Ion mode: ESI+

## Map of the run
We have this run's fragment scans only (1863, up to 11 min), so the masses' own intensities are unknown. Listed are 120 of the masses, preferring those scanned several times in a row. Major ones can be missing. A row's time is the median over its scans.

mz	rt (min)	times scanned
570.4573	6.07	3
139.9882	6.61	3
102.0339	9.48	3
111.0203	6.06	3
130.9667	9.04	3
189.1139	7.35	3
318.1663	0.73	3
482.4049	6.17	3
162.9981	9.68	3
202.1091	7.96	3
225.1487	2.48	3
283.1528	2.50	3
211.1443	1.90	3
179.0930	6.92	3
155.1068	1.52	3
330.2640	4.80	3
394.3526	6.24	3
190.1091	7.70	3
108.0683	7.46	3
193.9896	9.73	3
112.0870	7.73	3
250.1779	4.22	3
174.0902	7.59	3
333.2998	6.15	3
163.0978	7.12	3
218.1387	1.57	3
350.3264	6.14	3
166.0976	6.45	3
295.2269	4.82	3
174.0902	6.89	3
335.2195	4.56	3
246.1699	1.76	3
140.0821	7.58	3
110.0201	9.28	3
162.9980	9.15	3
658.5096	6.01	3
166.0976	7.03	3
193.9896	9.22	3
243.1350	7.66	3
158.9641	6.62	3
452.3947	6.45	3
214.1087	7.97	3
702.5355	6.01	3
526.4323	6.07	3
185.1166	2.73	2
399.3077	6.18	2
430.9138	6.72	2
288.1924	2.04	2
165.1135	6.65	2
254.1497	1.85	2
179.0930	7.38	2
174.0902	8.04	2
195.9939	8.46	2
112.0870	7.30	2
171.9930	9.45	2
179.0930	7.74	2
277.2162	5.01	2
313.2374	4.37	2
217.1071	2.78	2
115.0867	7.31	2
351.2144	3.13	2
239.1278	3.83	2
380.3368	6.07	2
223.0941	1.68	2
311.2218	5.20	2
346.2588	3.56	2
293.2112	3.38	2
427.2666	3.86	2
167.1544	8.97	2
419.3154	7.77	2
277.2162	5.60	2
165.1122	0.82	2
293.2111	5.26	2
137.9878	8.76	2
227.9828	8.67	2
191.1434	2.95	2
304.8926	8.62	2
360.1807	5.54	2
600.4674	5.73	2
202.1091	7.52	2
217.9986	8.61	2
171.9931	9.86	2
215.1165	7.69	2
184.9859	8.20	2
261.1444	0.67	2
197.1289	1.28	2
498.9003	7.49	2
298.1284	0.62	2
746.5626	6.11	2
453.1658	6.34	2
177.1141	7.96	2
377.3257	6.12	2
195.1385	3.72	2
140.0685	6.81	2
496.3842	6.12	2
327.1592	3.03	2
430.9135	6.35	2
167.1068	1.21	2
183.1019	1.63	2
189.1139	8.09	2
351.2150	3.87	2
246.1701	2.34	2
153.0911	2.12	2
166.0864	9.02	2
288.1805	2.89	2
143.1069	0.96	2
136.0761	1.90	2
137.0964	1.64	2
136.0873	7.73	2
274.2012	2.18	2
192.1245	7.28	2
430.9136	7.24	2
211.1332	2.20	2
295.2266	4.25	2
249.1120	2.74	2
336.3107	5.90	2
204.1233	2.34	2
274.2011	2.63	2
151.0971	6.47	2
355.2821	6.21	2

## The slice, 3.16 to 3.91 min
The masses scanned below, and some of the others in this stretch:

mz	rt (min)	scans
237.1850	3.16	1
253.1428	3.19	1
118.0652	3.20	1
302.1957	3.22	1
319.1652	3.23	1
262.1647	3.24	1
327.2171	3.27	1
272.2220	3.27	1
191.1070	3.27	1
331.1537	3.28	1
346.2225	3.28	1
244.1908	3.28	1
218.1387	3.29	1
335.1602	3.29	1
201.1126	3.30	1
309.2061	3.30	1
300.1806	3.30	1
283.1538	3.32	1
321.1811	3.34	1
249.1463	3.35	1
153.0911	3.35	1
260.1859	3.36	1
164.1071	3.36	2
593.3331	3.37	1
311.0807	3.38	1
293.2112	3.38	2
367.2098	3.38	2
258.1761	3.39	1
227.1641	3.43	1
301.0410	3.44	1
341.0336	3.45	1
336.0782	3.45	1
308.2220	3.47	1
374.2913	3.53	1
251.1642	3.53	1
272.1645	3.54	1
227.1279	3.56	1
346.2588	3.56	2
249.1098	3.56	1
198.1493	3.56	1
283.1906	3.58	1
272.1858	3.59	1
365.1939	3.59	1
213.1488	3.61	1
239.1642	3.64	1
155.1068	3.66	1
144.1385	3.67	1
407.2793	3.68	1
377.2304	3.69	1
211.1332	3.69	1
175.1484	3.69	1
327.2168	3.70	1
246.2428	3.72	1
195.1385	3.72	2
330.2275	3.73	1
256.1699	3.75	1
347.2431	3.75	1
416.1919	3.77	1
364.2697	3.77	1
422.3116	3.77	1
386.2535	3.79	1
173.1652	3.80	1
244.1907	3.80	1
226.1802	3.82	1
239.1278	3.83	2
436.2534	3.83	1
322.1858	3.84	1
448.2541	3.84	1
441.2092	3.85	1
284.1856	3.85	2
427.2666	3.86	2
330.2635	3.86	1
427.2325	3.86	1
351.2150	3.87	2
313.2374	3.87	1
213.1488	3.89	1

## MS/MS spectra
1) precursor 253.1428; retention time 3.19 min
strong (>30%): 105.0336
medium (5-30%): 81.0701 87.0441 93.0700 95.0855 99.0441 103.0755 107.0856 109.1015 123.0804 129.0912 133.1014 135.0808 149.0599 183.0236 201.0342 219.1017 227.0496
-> Ion formula probably C14H21O4+. This spectrum alone may not be enough to confirm it. Confidence 0.54.
Assigned peaks:
  81.0701 C6H9+
  87.0441 C4H7O2+
  93.0700 C7H9+
  95.0855 C7H11+
  99.0441 C5H7O2+
  103.0755 C5H11O2+
  105.0336 C7H5O+
  107.0856 C8H11+
  109.1015 C8H13+
  123.0804 C8H11O+
  129.0912 C7H13O2+
  133.1014 C10H13+
  135.0808 C9H11O+
  149.0599 C9H9O2+
  219.1017 C13H15O3+

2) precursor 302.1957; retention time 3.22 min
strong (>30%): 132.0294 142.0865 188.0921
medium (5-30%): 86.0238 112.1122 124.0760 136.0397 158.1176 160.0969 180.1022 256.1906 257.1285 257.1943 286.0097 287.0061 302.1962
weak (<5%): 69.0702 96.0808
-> C15H28NO5+; most likely C15H27NO5 as [M+H]+. No structure assigned. Confidence 0.99. Likely class: Carboxylic acids and derivatives.
Assigned peaks:
  69.0702 C5H9+
  86.0238 C3H4NO2+
  96.0808 C6H10N+
  112.1122 C7H14N+
  124.0760 C7H10NO+
  132.0294 C4H6NO4+
  136.0397 C7H6NO2+
  142.0865 C7H12NO2+
  158.1176 C8H16NO2+
  160.0969 C7H14NO3+
  188.0921 C8H14NO4+
  256.1906 C14H26NO3+
  302.1962 C15H28NO5+ (precursor)

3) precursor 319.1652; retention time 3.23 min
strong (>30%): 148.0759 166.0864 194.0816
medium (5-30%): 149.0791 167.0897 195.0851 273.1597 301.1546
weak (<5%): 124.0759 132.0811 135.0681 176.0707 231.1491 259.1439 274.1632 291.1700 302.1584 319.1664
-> C17H23N2O4+; most likely C17H22N2O4 as [M+H]+. No structure assigned. Confidence 0.93.
Assigned peaks:
  124.0759 C7H10NO+
  148.0759 C9H10NO+
  166.0864 C9H12NO2+
  194.0816 C10H12NO3+
  231.1491 C14H19N2O+
  273.1597 C16H21N2O2+
  301.1546 C17H21N2O3+
  319.1664 C17H23N2O4+ (precursor)

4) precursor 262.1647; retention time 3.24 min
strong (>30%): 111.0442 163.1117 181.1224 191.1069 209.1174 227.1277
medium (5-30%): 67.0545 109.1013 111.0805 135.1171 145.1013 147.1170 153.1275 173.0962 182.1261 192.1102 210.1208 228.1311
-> C12H24NO5+; most likely C12H20O5 as [M+NH4]+. No structure assigned. Confidence 0.99.
Assigned peaks:
  67.0545 C5H7+
  109.1013 C8H13+
  111.0442 C6H7O2+
  111.0805 C7H11O+
  135.1171 C10H15+
  145.1013 C11H13+
  147.1170 C11H15+
  153.1275 C10H17O+
  163.1117 C11H15O+
  173.0962 C12H13O+
  181.1224 C11H17O2+
  191.1069 C12H15O2+
  209.1174 C12H17O3+
  227.1277 C12H19O4+

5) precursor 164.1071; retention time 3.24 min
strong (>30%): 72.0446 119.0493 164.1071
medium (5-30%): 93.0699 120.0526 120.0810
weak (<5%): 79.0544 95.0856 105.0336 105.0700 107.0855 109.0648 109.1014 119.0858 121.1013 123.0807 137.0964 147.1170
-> C10H14NO+; most likely C10H13NO as [M+H]+. No structure assigned. Confidence 0.99.
Assigned peaks:
  72.0446 C3H6NO+
  93.0699 C7H9+
  95.0856 C7H11+
  105.0336 C7H5O+
  105.0700 C8H9+
  107.0855 C8H11+
  109.1014 C8H13+
  119.0493 C8H7O+
  119.0858 C9H11+
  120.0810 C8H10N+
  121.1013 C9H13+
  123.0807 C8H11O+
  137.0964 C9H13O+
  164.1071 C10H14NO+ (precursor)

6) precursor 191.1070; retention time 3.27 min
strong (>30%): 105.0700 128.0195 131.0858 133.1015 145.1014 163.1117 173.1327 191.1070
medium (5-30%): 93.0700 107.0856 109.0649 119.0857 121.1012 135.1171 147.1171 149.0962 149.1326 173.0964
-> The ion is C12H15O2+. Possibly formed in the source. Confidence 1.00.
Assigned peaks:
  93.0700 C7H9+
  105.0700 C8H9+
  107.0856 C8H11+
  109.0649 C7H9O+
  119.0857 C9H11+
  121.1012 C9H13+
  131.0858 C10H11+
  133.1015 C10H13+
  135.1171 C10H15+
  145.1014 C11H13+
  147.1171 C11H15+
  149.0962 C10H13O+
  163.1117 C11H15O+
  173.0964 C12H13O+
  191.1070 C12H15O2+ (precursor)

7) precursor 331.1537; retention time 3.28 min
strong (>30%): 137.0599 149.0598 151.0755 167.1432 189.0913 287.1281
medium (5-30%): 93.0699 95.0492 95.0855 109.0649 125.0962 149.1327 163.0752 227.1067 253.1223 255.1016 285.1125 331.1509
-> The ion is C19H23O5+. Confidence 1.00.
Assigned peaks:
  93.0699 C7H9+
  95.0492 C6H7O+
  95.0855 C7H11+
  109.0649 C7H9O+
  125.0962 C8H13O+
  137.0599 C8H9O2+
  149.0598 C9H9O2+
  149.1327 C11H17+
  151.0755 C9H11O2+
  163.0752 C10H11O2+
  167.1432 C11H19O+
  189.0913 C12H13O2+
  227.1067 C15H15O2+
  253.1223 C17H17O2+
  255.1016 C16H15O3+
  285.1125 C17H17O4+
  287.1281 C17H19O4+
  331.1509 C19H23O5+ (precursor)

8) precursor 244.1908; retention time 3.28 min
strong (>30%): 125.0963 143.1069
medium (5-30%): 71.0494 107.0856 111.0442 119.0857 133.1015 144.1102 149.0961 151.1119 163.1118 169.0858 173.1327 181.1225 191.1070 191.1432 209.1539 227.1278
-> C13H26NO3+; most likely C13H22O3 as [M+NH4]+. No structure assigned. Confidence 0.95.
Assigned peaks:
  71.0494 C4H7O+
  107.0856 C8H11+
  111.0442 C6H7O2+
  119.0857 C9H11+
  125.0963 C8H13O+
  133.1015 C10H13+
  143.1069 C8H15O2+
  149.0961 C10H13O+
  151.1119 C10H15O+
  163.1118 C11H15O+
  173.1327 C13H17+
  181.1225 C11H17O2+
  191.1432 C13H19O+
  209.1539 C13H21O2+

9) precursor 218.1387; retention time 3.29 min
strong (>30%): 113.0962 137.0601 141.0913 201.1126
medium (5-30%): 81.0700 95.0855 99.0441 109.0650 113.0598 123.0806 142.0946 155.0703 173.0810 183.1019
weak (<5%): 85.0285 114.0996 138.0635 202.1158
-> The ion is C10H20NO4+. Confidence 1.00.
Assigned peaks:
  81.0700 C6H9+
  85.0285 C4H5O2+
  95.0855 C7H11+
  99.0441 C5H7O2+
  109.0650 C7H9O+
  113.0598 C6H9O2+
  113.0962 C7H13O+
  123.0806 C8H11O+
  137.0601 C8H9O2+
  141.0913 C8H13O2+
  155.0703 C8H11O3+
  173.0810 C8H13O4+
  183.1019 C10H15O3+
  201.1126 C10H17O4+

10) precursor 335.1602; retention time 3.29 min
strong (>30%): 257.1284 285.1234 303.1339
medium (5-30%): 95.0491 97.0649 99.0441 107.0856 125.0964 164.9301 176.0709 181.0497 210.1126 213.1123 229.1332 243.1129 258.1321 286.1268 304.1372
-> C17H23N2O5+; most likely C17H22N2O5 as [M+H]+. No structure assigned. Confidence 0.96.
Assigned peaks:
  95.0491 C6H7O+
  97.0649 C6H9O+
  99.0441 C5H7O2+
  107.0856 C8H11+
  125.0964 C8H13O+
  176.0709 C10H10NO2+
  181.0497 C9H9O4+
  210.1126 C11H16NO3+
  213.1123 C11H17O4+
  229.1332 C14H17N2O+
  243.1129 C14H15N2O2+
  257.1284 C15H17N2O2+
  285.1234 C16H17N2O3+
  303.1339 C16H19N2O4+

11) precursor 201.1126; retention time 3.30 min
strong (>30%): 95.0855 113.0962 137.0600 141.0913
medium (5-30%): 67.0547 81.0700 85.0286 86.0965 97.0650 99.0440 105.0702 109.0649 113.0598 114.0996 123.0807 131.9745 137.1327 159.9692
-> Ion formula probably C10H17O4+. Confidence 0.82.
Assigned peaks:
  67.0547 C5H7+
  81.0700 C6H9+
  85.0286 C4H5O2+
  95.0855 C7H11+
  97.0650 C6H9O+
  99.0440 C5H7O2+
  105.0702 C8H9+
  109.0649 C7H9O+
  113.0598 C6H9O2+
  113.0962 C7H13O+
  123.0807 C8H11O+
  137.0600 C8H9O2+
  141.0913 C8H13O2+

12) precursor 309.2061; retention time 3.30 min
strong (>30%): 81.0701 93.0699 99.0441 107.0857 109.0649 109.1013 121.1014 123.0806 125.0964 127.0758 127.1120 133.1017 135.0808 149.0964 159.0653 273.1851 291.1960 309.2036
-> The ion is C18H29O4+. Confidence 1.00.
Assigned peaks:
  81.0701 C6H9+
  93.0699 C7H9+
  99.0441 C5H7O2+
  107.0857 C8H11+
  109.0649 C7H9O+
  109.1013 C8H13+
  121.1014 C9H13+
  123.0806 C8H11O+
  125.0964 C8H13O+
  127.0758 C7H11O2+
  127.1120 C8H15O+
  133.1017 C10H13+
  135.0808 C9H11O+
  149.0964 C10H13O+
  159.0653 C7H11O4+
  273.1851 C18H25O2+
  291.1960 C18H27O3+
  309.2036 C18H29O4+ (precursor)

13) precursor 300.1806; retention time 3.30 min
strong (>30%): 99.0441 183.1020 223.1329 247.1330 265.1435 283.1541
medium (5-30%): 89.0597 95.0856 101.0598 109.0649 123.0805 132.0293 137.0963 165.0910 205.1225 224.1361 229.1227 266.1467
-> C15H26NO5+; most likely C15H22O5 as [M+NH4]+. No structure assigned. Confidence 0.95.
Assigned peaks:
  89.0597 C4H9O2+
  95.0856 C7H11+
  99.0441 C5H7O2+
  101.0598 C5H9O2+
  109.0649 C7H9O+
  123.0805 C8H11O+
  137.0963 C9H13O+
  165.0910 C10H13O2+
  183.1020 C10H15O3+
  205.1225 C13H17O2+
  223.1329 C13H19O3+
  229.1227 C15H17O2+
  247.1330 C15H19O3+
  265.1435 C15H21O4+
  283.1541 C15H23O5+

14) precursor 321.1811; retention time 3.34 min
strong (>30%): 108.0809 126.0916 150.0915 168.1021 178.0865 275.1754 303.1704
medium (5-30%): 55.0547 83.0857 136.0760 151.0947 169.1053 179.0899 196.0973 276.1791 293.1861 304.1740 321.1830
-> The ion is C17H25N2O4+. Confidence 1.00.
Assigned peaks:
  55.0547 C4H7+
  83.0857 C6H11+
  108.0809 C7H10N+
  126.0916 C7H12NO+
  136.0760 C8H10NO+
  150.0915 C9H12NO+
  168.1021 C9H14NO2+
  178.0865 C10H12NO2+
  196.0973 C10H14NO3+
  275.1754 C16H23N2O2+
  293.1861 C16H25N2O3+
  303.1704 C17H23N2O3+
  321.1830 C17H25N2O4+ (precursor)

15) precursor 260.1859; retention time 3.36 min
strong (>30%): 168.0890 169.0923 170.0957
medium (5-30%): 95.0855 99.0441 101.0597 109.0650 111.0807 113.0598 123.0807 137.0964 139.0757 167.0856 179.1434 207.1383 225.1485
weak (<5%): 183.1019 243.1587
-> Ion formula probably C13H26NO4+. Some main peaks are unassigned, so the spectrum may be mixed.

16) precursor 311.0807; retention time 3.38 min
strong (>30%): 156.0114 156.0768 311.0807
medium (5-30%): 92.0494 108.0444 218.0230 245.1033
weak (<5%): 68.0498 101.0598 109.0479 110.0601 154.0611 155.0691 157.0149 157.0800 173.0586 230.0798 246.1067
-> [M+H]+ of Sulfadimethoxine (C12H14N4O4S); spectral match. COc1cc(NS(=O)(=O)c2ccc(N)cc2)nc(OC)n1 The isomer Sulfadoxine (COc1ncnc(NS(=O)(=O)c2ccc(N)cc2)c1OC) fits about as well. Class: Benzenoids > Benzene and substituted derivatives.
Assigned peaks:
  92.0494 C6H6N+
  108.0444 C6H6NO+
  110.0601 C6H8NO+
  154.0611 C6H8N3O2+
  156.0114 C6H6NO2S+
  156.0768 C6H10N3O2+
  218.0230 C6H8N3O4S+
  245.1033 C12H13N4O2+
  311.0807 C12H15N4O4S+ (precursor)

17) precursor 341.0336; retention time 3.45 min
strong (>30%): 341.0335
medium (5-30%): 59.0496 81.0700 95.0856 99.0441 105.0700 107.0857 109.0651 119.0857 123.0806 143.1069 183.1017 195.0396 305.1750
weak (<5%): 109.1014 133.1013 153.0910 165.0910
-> Ranked ion formulas (unconfirmed): C14H15O6P2+ 0.10. Low-mass fragments fit 133.1013 C10H13+, 123.0806 C8H11O+, 119.0857 C9H11+, 109.1014 C8H13+, 109.0651 C7H9O+, 107.0857 C8H11+, 105.0700 C8H9+, 99.0441 C5H7O2+, 95.0856 C7H11+, 81.0700 C6H9+, 59.0496 C3H7O+.

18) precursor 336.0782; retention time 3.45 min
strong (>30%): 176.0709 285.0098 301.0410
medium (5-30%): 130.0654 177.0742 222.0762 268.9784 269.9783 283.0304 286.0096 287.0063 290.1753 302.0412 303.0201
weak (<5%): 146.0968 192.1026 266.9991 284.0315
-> Losses from the precursor: H2O + NH3 to 301.0410. Low-mass fragments fit 130.0654 C9H8N+.

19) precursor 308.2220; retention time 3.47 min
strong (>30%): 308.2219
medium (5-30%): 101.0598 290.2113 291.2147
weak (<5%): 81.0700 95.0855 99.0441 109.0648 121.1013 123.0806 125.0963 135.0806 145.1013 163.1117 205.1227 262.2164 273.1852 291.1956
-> The ion is C18H30NO3+. Confidence 1.00.
Assigned peaks:
  99.0441 C5H7O2+
  101.0598 C5H9O2+
  109.0648 C7H9O+
  121.1013 C9H13+
  123.0806 C8H11O+
  262.2164 C17H28NO+
  273.1852 C18H25O2+
  290.2113 C18H28NO2+
  291.1956 C18H27O3+
  308.2219 C18H30NO3+ (precursor)

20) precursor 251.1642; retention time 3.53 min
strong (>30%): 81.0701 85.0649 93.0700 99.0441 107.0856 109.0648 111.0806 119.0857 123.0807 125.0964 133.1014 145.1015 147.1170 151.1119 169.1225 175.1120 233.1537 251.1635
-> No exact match. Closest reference: 1-methyl-4-(6-methylhept-5-en-2-yl)-2,3-dioxabicyclo[2.2.2]oct-5-ene, CC(C)=CCCC(C)C12C=CC(C)(CC1)OO2 ([M+H]+ 237.1849), shifted by +13.9793 (+O -H2). So [M+H]+ of C15H22O3. The link is tentative.
Assigned peaks:
  81.0701 C6H9+
  85.0649 C5H9O+
  93.0700 C7H9+
  99.0441 C5H7O2+
  107.0856 C8H11+
  109.0648 C7H9O+
  111.0806 C7H11O+
  119.0857 C9H11+
  123.0807 C8H11O+
  125.0964 C8H13O+
  133.1014 C10H13+
  145.1015 C11H13+
  147.1170 C11H15+
  151.1119 C10H15O+
  175.1120 C12H15O+
  233.1537 C15H21O2+
  251.1635 C15H23O3+ (precursor)

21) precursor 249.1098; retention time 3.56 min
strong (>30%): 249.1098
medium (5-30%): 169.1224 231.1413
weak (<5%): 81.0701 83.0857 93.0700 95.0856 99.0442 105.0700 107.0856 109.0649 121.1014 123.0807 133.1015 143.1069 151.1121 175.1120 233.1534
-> C12H18NaO4+; most likely C12H18O4 as [M+Na]+. No structure assigned. Confidence 0.90.
Assigned peaks:
  81.0701 C6H9+
  83.0857 C6H11+
  93.0700 C7H9+
  95.0856 C7H11+
  99.0442 C5H7O2+
  105.0700 C8H9+
  107.0856 C8H11+
  109.0649 C7H9O+
  121.1014 C9H13+
  123.0807 C8H11O+
  133.1015 C10H13+
  143.1069 C8H15O2+
  151.1121 C10H15O+
  169.1224 C10H17O2+
  175.1120 C12H15O+
  249.1098 C12H18NaO4+ (precursor)

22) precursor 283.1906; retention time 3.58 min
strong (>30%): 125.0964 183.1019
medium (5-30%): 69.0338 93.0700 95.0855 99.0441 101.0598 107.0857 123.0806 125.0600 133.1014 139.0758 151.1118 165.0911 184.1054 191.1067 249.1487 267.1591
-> C16H27O4+; most likely C16H26O4 as [M+H]+. No structure assigned. Confidence 0.85.
Assigned peaks:
  69.0338 C4H5O+
  93.0700 C7H9+
  95.0855 C7H11+
  99.0441 C5H7O2+
  101.0598 C5H9O2+
  107.0857 C8H11+
  123.0806 C8H11O+
  125.0600 C7H9O2+
  125.0964 C8H13O+
  133.1014 C10H13+
  139.0758 C8H11O2+
  151.1118 C10H15O+
  165.0911 C10H13O2+
  183.1019 C10H15O3+
  249.1487 C15H21O3+
  267.1591 C15H23O4+

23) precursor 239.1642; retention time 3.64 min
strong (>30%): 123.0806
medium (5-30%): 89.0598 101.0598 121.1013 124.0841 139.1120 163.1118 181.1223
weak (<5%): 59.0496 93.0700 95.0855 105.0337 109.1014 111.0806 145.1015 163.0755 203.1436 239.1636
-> The ion is C14H23O3+. Confidence 0.97.
Assigned peaks:
  93.0700 C7H9+
  95.0855 C7H11+
  101.0598 C5H9O2+
  109.1014 C8H13+
  111.0806 C7H11O+
  121.1013 C9H13+
  123.0806 C8H11O+
  139.1120 C9H15O+
  145.1015 C11H13+
  163.1118 C11H15O+
  181.1223 C11H17O2+
  239.1636 C14H23O3+ (precursor)

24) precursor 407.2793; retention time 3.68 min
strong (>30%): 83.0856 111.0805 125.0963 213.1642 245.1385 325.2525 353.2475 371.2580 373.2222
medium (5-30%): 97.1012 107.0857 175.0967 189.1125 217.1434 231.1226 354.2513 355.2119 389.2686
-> C24H39O5+; most likely C24H38O5 as [M+H]+. No structure assigned. Confidence 0.94.
Assigned peaks:
  83.0856 C6H11+
  97.1012 C7H13+
  107.0857 C8H11+
  111.0805 C7H11O+
  125.0963 C8H13O+
  175.0967 C8H15O4+
  189.1125 C9H17O4+
  213.1642 C16H21+
  217.1434 C11H21O4+
  231.1226 C11H19O5+
  245.1385 C12H21O5+
  325.2525 C23H33O+
  353.2475 C24H33O2+
  371.2580 C24H35O3+
  389.2686 C24H37O4+
Structure candidates for C24H38O5 [M+H]+, most likely first:
  3-alpha-7-beta-12-keto, CC(CCC(=O)O)C1CCC2C3C(O)CC4CC(O)CCC4(C)C3CC(=O)C12C (18%)
  3alpha,12beta-Dihydroxy-11-oxo-5beta-cholan-24-oic Acid, CC(CCC(=O)O)C1CCC2C3CCC4CC(O)CCC4(C)C3C(=O)C(O)C12C (8%)
  3alpha,9alpha-Dihydroxy-11-oxo-5beta-cholan-24-oic Acid, CC(CCC(=O)O)C1CCC2C3CCC4CC(O)CCC4(C)C3(O)C(=O)CC12C (7%)
  other (67%)

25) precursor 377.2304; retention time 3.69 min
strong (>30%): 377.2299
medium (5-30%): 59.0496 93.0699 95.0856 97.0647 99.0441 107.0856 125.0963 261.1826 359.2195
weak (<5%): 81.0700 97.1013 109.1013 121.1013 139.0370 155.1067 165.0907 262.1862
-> C20H34NaO5+; most likely C20H34O5 as [M+Na]+. No structure assigned. Confidence 0.97.
Assigned peaks:
  59.0496 C3H7O+
  81.0700 C6H9+
  93.0699 C7H9+
  95.0856 C7H11+
  97.0647 C6H9O+
  97.1013 C7H13+
  99.0441 C5H7O2+
  107.0856 C8H11+
  109.1013 C8H13+
  121.1013 C9H13+
  125.0963 C8H13O+
  139.0370 C5H8NaO3+
  155.1067 C9H15O2+
  165.0907 C10H13O2+
  261.1826 C15H26NaO2+
  359.2195 C20H32NaO4+
  377.2299 C20H34NaO5+ (precursor)

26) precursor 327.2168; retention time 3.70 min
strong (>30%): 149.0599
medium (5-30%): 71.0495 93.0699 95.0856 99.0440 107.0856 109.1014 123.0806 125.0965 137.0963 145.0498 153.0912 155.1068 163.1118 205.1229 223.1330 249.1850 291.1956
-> The ion is C18H31O5+. Confidence 0.93.
Assigned peaks:
  71.0495 C4H7O+
  93.0699 C7H9+
  95.0856 C7H11+
  99.0440 C5H7O2+
  107.0856 C8H11+
  109.1014 C8H13+
  123.0806 C8H11O+
  125.0965 C8H13O+
  137.0963 C9H13O+
  145.0498 C6H9O4+
  149.0599 C9H9O2+
  153.0912 C9H13O2+
  155.1068 C9H15O2+
  163.1118 C11H15O+
  223.1330 C13H19O3+
  249.1850 C16H25O2+
  291.1956 C18H27O3+

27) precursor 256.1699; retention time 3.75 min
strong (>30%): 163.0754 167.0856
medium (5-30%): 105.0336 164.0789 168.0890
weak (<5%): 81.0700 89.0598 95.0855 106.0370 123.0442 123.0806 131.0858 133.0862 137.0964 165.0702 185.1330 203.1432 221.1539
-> The ion is C17H22NO+. Confidence 1.00. Likely class: Benzene and substituted derivatives.
Assigned peaks:
  105.0336 C7H5O+
  167.0856 C13H11+

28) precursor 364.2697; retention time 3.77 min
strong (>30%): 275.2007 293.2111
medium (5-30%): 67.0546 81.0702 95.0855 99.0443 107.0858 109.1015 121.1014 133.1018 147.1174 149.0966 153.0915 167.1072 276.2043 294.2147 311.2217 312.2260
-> C18H38NO6+; most likely C18H34O6 as [M+NH4]+. No structure assigned. Confidence 0.97. Likely class: Fatty Acyls.
Assigned peaks:
  67.0546 C5H7+
  81.0702 C6H9+
  95.0855 C7H11+
  99.0443 C5H7O2+
  107.0858 C8H11+
  109.1015 C8H13+
  121.1014 C9H13+
  133.1018 C10H13+
  147.1174 C11H15+
  149.0966 C10H13O+
  153.0915 C9H13O2+
  167.1072 C10H15O2+
  275.2007 C18H27O2+
  293.2111 C18H29O3+
  311.2217 C18H31O4+

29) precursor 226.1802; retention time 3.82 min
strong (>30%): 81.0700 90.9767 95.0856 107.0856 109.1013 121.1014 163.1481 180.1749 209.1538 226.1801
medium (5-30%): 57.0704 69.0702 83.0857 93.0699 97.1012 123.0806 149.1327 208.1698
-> The ion is C13H24NO2+. Confidence 0.98.
Assigned peaks:
  57.0704 C4H9+
  69.0702 C5H9+
  81.0700 C6H9+
  83.0857 C6H11+
  93.0699 C7H9+
  95.0856 C7H11+
  97.1012 C7H13+
  107.0856 C8H11+
  109.1013 C8H13+
  121.1014 C9H13+
  123.0806 C8H11O+
  149.1327 C11H17+
  163.1481 C12H19+
  180.1749 C12H22N+
  208.1698 C13H22NO+
  209.1538 C13H21O2+
  226.1801 C13H24NO2+ (precursor)

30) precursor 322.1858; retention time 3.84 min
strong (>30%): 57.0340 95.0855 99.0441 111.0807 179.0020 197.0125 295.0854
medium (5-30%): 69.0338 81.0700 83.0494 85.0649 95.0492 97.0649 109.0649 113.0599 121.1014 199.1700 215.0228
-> C14H28NO7+; most likely C14H24O7 as [M+NH4]+. No structure assigned. This scan alone may not settle the call. Confidence 0.78.
Assigned peaks:
  57.0340 C3H5O+
  69.0338 C4H5O+
  81.0700 C6H9+
  83.0494 C5H7O+
  85.0649 C5H9O+
  95.0492 C6H7O+
  95.0855 C7H11+
  97.0649 C6H9O+
  99.0441 C5H7O2+
  109.0649 C7H9O+
  111.0807 C7H11O+
  113.0599 C6H9O2+
  121.1014 C9H13+
  199.1700 C12H23O2+

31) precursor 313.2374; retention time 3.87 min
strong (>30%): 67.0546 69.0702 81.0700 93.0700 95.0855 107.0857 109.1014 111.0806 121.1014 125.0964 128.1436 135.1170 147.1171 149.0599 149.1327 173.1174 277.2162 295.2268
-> The ion is C18H33O4+. Confidence 1.00.
Assigned peaks:
  67.0546 C5H7+
  69.0702 C5H9+
  81.0700 C6H9+
  93.0700 C7H9+
  95.0855 C7H11+
  107.0857 C8H11+
  109.1014 C8H13+
  111.0806 C7H11O+
  121.1014 C9H13+
  125.0964 C8H13O+
  135.1170 C10H15+
  147.1171 C11H15+
  149.0599 C9H9O2+
  149.1327 C11H17+
  173.1174 C9H17O3+
  277.2162 C18H29O2+
  295.2268 C18H31O3+

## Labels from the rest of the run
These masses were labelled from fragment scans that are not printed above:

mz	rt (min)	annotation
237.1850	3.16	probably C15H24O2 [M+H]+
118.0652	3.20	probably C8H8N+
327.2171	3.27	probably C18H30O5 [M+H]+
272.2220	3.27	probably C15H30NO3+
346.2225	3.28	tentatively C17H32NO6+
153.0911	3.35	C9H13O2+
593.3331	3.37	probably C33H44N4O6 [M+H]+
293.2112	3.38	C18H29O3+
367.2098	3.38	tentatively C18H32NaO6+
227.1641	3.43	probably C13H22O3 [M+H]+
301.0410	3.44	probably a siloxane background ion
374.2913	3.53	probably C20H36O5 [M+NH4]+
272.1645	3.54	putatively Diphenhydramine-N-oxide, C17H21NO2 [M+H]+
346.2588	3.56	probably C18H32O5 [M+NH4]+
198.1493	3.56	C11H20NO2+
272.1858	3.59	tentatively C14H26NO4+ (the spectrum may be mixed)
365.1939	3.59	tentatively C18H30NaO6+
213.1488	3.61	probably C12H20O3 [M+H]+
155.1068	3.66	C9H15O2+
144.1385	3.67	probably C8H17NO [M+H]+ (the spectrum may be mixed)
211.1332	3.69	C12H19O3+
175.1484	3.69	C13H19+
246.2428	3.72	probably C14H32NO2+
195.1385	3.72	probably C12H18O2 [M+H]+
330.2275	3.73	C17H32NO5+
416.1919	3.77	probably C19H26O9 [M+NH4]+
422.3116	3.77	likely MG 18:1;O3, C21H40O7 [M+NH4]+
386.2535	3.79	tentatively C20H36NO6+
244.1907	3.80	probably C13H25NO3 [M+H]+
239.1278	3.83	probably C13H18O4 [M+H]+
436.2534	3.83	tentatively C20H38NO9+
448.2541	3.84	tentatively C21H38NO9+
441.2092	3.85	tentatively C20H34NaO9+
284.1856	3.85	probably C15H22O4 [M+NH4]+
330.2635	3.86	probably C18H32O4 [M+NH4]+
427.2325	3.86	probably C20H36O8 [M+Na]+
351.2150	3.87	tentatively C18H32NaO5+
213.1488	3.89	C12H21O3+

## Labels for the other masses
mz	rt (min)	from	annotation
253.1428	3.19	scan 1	tentatively C14H21O4+
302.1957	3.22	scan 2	probably C15H27NO5 [M+H]+
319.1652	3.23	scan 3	probably C17H22N2O4 [M+H]+
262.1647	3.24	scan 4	probably C12H20O5 [M+NH4]+
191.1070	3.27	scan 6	C12H15O2+
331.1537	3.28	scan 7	C19H23O5+
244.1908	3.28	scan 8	probably C13H22O3 [M+NH4]+
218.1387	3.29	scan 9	C10H20NO4+
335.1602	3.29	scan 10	probably C17H22N2O5 [M+H]+
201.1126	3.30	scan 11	tentatively C10H17O4+
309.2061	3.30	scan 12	C18H29O4+
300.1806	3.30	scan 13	probably C15H22O5 [M+NH4]+
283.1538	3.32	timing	probably [M+H]+ of the molecule that gives 300.1806 (C15H22O5)
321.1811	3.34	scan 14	C17H25N2O4+
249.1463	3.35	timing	probably [M+Na]+ of the molecule that gives 244.1908 (C13H22O3)
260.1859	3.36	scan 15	tentatively C13H26NO4+ (the spectrum may be mixed)
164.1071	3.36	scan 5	probably C10H13NO [M+H]+
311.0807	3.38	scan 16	putatively Sulfadimethoxine or an isomer, C12H14N4O4S [M+H]+, often an added standard
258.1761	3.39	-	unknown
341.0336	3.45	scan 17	unknown
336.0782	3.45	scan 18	unknown
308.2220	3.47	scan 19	C18H30NO3+
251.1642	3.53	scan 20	probably C15H22O3 [M+H]+
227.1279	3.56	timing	probably [M+H]+ of the molecule that gives 249.1098 (C12H18O4)
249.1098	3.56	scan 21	probably C12H18O4 [M+Na]+
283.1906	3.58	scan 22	probably C16H26O4 [M+H]+
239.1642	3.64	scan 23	C14H23O3+
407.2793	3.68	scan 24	probably C24H38O5 [M+H]+
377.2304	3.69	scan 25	probably C20H34O5 [M+Na]+
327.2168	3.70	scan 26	C18H31O5+
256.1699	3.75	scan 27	C17H22NO+
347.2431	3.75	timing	probably [M+H]+ of the molecule that gives 364.2697 (C18H34O6)
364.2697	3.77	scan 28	probably C18H34O6 [M+NH4]+
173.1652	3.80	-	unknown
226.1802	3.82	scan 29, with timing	probably [M+H-H2O]+ of the molecule that gives 244.1907 (C13H25NO3)
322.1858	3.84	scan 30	probably C14H24O7 [M+NH4]+
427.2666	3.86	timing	probably [M+Na]+ of the molecule that gives 422.3116 (likely MG 18:1;O3)
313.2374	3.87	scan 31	C18H33O4+

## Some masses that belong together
- At 3.28 min, 2 masses probably come from one molecule, C13H22O3: 244.1908 [M+NH4]+ and 249.1463 [M+Na]+.
- At 3.30 min, 2 masses probably come from one molecule, C15H22O5: 300.1806 [M+NH4]+ and 283.1538 [M+H]+.
- At 3.56 min, 2 masses probably come from one molecule, C12H18O4: 249.1098 [M+Na]+ and 227.1279 [M+H]+.
- At 3.77 min, 2 masses probably come from one molecule, C18H34O6: 364.2697 [M+NH4]+ and 347.2431 [M+H]+.
- At 3.77 min, 2 masses probably come from one molecule, likely MG 18:1;O3 (C21H40O7): 422.3116 [M+NH4]+ and 427.2666 [M+Na]+.
- At 3.80 min, 2 masses probably come from one molecule, C13H25NO3: 244.1907 [M+H]+ and 226.1802 [M+H-H2O]+.